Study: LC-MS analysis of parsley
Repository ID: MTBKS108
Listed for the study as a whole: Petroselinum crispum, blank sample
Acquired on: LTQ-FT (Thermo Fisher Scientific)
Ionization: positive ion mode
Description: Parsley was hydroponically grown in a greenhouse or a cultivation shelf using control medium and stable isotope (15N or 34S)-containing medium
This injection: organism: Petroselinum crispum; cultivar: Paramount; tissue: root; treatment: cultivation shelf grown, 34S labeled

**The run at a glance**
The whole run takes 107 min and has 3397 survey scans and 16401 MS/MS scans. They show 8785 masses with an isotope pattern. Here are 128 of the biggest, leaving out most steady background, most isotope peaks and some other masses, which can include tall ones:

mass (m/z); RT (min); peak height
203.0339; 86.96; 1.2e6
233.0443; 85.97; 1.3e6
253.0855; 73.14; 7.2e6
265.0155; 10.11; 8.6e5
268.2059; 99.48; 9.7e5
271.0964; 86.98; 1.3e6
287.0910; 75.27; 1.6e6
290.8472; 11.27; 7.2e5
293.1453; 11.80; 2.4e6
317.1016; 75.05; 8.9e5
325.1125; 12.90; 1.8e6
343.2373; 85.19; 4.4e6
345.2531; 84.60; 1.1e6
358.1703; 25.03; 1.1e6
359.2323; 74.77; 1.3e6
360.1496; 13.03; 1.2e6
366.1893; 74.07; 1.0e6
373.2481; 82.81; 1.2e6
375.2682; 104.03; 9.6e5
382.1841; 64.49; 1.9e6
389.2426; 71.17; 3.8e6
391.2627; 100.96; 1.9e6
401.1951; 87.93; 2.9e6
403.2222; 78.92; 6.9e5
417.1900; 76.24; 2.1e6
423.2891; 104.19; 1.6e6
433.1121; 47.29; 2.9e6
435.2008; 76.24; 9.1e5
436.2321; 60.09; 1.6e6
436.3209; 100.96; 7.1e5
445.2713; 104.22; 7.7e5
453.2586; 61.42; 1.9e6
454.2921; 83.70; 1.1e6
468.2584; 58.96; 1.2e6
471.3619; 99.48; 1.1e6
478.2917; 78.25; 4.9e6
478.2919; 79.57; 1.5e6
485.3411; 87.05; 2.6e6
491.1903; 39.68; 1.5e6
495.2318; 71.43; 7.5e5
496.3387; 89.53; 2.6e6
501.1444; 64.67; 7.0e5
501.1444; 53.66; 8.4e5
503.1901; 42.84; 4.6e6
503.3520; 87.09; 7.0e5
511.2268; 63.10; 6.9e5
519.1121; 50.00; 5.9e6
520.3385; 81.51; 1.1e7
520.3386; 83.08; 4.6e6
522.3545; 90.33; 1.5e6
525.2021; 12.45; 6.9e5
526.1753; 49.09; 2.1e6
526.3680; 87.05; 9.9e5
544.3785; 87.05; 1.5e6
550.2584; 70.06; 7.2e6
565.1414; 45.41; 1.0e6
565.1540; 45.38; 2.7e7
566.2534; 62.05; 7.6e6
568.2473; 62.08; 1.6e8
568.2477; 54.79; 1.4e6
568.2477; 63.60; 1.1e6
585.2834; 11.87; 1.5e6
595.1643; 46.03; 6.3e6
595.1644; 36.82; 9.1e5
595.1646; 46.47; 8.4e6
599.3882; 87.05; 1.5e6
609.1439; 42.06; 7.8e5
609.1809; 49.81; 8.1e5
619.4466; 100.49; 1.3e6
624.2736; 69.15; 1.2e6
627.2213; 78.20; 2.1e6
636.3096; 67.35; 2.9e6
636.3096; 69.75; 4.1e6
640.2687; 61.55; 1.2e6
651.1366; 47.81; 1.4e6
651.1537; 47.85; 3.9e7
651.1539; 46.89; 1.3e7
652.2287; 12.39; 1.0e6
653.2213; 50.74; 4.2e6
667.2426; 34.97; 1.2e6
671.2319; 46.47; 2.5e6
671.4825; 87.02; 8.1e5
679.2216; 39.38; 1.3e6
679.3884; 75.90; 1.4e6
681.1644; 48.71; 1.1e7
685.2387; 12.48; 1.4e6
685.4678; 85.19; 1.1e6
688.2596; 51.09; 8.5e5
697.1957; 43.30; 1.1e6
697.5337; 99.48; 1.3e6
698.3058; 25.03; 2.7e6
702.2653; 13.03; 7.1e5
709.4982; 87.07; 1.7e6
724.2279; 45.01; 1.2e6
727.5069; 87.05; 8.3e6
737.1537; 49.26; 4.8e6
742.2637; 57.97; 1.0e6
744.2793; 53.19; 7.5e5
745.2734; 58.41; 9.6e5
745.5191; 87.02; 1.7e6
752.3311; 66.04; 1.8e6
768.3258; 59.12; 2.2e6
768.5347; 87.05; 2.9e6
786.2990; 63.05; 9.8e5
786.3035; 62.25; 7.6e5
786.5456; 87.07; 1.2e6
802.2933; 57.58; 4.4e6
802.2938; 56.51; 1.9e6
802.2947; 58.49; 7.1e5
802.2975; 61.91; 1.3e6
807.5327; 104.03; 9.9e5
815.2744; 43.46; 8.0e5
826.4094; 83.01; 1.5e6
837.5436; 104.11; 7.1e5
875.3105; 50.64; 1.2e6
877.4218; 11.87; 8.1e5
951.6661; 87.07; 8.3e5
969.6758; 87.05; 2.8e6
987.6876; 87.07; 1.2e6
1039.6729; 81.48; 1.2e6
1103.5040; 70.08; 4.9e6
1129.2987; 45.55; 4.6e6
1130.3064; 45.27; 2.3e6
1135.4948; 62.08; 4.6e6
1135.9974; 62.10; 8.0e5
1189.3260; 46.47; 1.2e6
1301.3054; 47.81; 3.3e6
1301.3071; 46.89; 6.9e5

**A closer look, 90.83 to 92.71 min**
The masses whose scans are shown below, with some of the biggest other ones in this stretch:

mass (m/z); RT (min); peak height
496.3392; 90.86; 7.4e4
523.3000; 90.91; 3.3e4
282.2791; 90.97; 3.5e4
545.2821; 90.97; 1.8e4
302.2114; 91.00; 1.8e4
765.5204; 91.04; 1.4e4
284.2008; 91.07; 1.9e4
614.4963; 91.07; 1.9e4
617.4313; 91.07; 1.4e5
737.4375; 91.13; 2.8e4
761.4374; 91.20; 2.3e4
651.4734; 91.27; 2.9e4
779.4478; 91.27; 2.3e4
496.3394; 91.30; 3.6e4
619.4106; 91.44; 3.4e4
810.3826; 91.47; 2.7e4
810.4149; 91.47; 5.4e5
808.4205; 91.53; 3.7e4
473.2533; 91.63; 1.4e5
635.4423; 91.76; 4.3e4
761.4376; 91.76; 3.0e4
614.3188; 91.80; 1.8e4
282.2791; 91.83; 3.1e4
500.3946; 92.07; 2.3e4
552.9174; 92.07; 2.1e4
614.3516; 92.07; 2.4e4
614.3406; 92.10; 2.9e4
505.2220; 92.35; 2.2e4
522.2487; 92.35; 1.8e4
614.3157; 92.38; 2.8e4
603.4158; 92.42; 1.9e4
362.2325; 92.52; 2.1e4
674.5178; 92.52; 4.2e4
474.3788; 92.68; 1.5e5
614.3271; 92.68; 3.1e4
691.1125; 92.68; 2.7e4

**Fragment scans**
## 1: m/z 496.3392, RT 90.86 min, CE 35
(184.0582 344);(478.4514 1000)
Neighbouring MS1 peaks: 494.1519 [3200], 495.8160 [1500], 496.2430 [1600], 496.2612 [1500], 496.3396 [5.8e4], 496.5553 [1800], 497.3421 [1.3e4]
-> Best ion formula, uncertain: C24H51NO7P+. A better scan would help confirm this. Much of the strong signal is not assigned to this ion.

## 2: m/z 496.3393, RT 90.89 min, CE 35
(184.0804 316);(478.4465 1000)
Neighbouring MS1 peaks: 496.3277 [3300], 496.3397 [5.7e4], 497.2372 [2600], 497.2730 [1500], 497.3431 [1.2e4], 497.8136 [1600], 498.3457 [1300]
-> Best ion formula, uncertain: C24H51NO7P+. A better scan would help confirm this. Much of the strong signal is not assigned to this ion.

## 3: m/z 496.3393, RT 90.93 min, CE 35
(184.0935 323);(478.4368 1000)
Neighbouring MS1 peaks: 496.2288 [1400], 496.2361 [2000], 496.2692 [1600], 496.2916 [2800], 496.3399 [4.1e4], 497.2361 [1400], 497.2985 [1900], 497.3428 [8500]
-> Best ion formula, uncertain: C24H51NO7P+. A better scan would help confirm this. Much of the strong signal is not assigned to this ion.

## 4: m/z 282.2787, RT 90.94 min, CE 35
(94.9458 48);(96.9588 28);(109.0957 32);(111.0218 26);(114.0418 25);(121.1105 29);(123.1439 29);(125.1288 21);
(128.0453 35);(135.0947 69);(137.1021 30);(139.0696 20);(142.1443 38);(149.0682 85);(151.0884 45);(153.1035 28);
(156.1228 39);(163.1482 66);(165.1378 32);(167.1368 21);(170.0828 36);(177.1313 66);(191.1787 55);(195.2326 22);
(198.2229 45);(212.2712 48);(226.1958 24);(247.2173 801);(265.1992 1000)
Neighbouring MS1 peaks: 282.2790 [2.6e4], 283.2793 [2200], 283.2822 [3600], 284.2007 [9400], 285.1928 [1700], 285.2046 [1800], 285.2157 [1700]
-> Best ion formula, uncertain: C18H36NO+. Much of the strong signal is not assigned to this ion.

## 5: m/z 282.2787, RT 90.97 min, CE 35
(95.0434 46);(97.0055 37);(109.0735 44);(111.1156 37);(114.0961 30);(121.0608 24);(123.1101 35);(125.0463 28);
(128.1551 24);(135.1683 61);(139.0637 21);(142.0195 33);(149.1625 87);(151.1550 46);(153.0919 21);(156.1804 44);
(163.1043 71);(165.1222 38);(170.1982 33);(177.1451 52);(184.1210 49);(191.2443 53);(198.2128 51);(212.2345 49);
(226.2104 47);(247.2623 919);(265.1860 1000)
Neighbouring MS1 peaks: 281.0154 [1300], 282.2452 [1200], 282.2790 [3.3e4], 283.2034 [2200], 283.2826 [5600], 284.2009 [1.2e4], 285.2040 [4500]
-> Best ion formula, uncertain: C18H36NO+. Much of the strong signal is not assigned to this ion.

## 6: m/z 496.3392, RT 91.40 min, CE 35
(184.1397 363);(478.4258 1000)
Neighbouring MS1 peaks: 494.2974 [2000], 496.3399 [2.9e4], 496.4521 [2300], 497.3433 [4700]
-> Best ion formula, uncertain: C24H51NO7P+. Much of the strong signal is not assigned to this ion.

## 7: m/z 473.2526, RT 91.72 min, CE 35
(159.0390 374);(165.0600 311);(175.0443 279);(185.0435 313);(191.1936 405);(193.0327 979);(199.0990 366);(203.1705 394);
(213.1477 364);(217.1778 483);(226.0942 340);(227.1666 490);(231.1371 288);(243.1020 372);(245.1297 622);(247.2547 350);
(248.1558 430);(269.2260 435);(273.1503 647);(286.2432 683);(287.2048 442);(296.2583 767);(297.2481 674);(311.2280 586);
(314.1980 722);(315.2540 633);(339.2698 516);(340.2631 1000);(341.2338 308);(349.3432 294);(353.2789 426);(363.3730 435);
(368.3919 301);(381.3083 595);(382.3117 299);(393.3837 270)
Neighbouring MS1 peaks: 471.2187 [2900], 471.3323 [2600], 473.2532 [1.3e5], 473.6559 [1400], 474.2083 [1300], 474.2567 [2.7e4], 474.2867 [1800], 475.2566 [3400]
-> Ranked ion formulas (unconfirmed): C21H38N4O6P+, score 0.15.

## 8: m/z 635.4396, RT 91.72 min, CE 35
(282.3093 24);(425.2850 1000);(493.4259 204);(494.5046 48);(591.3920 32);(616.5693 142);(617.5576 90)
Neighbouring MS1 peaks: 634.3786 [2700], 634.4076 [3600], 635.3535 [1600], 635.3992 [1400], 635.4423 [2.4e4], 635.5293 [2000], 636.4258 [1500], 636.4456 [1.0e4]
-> Ranked ion formulas (unconfirmed): C32H64N2O8P+, score 0.09.

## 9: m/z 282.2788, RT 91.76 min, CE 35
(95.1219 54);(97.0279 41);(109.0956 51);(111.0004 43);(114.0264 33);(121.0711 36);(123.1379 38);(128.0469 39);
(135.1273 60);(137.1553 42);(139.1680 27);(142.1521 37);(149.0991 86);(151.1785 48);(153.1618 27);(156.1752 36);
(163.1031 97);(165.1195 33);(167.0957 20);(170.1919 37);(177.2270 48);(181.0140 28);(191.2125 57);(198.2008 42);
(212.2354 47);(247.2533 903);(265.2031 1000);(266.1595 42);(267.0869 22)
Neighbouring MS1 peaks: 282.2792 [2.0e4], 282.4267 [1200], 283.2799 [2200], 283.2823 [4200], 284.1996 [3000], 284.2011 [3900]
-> Best ion formula, uncertain: C18H36NO+. Much of the strong signal is not assigned to this ion.

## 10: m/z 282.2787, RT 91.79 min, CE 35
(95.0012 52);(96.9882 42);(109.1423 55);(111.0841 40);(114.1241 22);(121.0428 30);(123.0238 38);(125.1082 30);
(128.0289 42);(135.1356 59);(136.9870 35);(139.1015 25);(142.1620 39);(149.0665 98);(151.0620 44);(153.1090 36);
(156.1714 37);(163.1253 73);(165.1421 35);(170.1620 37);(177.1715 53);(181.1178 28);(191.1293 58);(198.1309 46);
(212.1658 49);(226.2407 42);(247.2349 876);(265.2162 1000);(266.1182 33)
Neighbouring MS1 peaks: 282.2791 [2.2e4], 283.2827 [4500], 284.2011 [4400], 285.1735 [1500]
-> Best ion formula, uncertain: C18H36NO+. Much of the strong signal is not assigned to this ion.

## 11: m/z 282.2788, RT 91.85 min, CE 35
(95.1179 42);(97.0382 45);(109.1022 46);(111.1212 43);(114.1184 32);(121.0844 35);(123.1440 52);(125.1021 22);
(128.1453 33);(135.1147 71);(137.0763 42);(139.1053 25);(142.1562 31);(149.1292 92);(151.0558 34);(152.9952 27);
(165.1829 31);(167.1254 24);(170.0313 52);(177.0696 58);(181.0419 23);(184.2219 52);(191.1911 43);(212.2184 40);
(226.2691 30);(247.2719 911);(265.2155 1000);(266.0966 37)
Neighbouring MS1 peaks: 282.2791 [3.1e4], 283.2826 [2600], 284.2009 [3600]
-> Best ion formula, uncertain: C18H36NO+. A better scan would help confirm this. Much of the strong signal is not assigned to this ion.

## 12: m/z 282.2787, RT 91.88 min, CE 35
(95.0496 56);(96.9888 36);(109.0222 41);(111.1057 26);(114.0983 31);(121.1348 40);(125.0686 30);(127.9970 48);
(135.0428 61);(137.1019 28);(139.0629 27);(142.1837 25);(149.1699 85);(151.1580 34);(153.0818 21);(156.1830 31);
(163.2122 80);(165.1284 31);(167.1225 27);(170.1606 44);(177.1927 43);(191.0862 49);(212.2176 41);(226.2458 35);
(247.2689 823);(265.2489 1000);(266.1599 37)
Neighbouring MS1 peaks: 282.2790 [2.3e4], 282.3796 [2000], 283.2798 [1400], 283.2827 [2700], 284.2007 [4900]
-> Best ion formula, uncertain: C18H36NO+.

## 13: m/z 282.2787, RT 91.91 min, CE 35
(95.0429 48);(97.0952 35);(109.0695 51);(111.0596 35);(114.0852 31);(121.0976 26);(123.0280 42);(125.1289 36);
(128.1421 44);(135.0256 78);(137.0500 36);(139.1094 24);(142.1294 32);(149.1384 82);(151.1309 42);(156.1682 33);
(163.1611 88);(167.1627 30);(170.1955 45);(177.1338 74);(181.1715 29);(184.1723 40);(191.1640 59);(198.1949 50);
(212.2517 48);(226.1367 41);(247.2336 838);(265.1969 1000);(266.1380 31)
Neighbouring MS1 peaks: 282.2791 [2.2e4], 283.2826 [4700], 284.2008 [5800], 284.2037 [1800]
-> Best ion formula, uncertain: C18H36NO+. A better scan would help confirm this. Much of the strong signal is not assigned to this ion.

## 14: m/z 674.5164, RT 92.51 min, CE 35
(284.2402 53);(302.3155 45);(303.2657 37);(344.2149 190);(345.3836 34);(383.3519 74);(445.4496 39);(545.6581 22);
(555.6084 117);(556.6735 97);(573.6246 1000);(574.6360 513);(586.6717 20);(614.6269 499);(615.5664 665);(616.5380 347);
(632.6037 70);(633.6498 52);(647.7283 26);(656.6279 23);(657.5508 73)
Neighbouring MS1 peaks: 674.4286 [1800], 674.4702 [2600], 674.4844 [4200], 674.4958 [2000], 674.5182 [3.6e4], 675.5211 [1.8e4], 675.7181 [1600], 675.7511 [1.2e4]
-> Reads as inorganic or metal-containing ion. Confidence 0.65.

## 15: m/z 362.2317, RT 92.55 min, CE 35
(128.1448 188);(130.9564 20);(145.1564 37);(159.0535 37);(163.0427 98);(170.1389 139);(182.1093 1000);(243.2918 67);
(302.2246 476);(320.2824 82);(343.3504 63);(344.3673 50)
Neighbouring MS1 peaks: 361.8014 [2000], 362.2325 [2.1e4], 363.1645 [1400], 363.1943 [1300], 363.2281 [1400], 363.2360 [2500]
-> Ranked ion formulas (unconfirmed): C21H32NO4+, score 0.28.

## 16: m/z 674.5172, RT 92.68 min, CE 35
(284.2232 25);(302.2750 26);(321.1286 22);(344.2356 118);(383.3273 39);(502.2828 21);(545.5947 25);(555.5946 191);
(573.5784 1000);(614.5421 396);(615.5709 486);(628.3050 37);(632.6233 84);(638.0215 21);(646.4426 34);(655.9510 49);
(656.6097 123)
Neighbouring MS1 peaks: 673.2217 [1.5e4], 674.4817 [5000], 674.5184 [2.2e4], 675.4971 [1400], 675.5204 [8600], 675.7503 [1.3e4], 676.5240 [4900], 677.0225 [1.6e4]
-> Reads as inorganic or metal-containing ion. Confidence 0.65.

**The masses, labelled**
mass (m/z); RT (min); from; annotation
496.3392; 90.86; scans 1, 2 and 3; tentatively C24H51NO7P+ (the spectrum may be mixed)
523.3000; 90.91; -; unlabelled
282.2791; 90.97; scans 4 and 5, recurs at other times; tentatively C18H36NO+ (the spectrum may be mixed) (perhaps background, or a peak's tail)
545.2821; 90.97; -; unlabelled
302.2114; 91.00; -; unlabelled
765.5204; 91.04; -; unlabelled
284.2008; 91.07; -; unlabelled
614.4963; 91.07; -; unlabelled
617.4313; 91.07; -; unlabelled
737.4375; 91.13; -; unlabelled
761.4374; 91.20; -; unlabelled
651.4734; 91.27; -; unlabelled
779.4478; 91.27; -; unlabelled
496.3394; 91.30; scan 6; tentatively C24H51NO7P+ (the spectrum may be mixed)
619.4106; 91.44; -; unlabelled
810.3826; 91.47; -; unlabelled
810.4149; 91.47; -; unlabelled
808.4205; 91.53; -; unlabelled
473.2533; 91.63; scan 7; unlabelled
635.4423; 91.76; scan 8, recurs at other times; unlabelled (perhaps background, or a peak's tail)
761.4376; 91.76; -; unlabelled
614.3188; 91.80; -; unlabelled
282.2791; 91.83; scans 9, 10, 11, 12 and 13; tentatively C18H36NO+ (the spectrum may be mixed)
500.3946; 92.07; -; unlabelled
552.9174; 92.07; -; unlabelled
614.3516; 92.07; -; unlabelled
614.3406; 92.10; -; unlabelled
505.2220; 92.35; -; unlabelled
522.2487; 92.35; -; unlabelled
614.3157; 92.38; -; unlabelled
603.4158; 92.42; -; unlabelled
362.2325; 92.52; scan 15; unlabelled
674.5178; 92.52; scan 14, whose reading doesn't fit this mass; unlabelled
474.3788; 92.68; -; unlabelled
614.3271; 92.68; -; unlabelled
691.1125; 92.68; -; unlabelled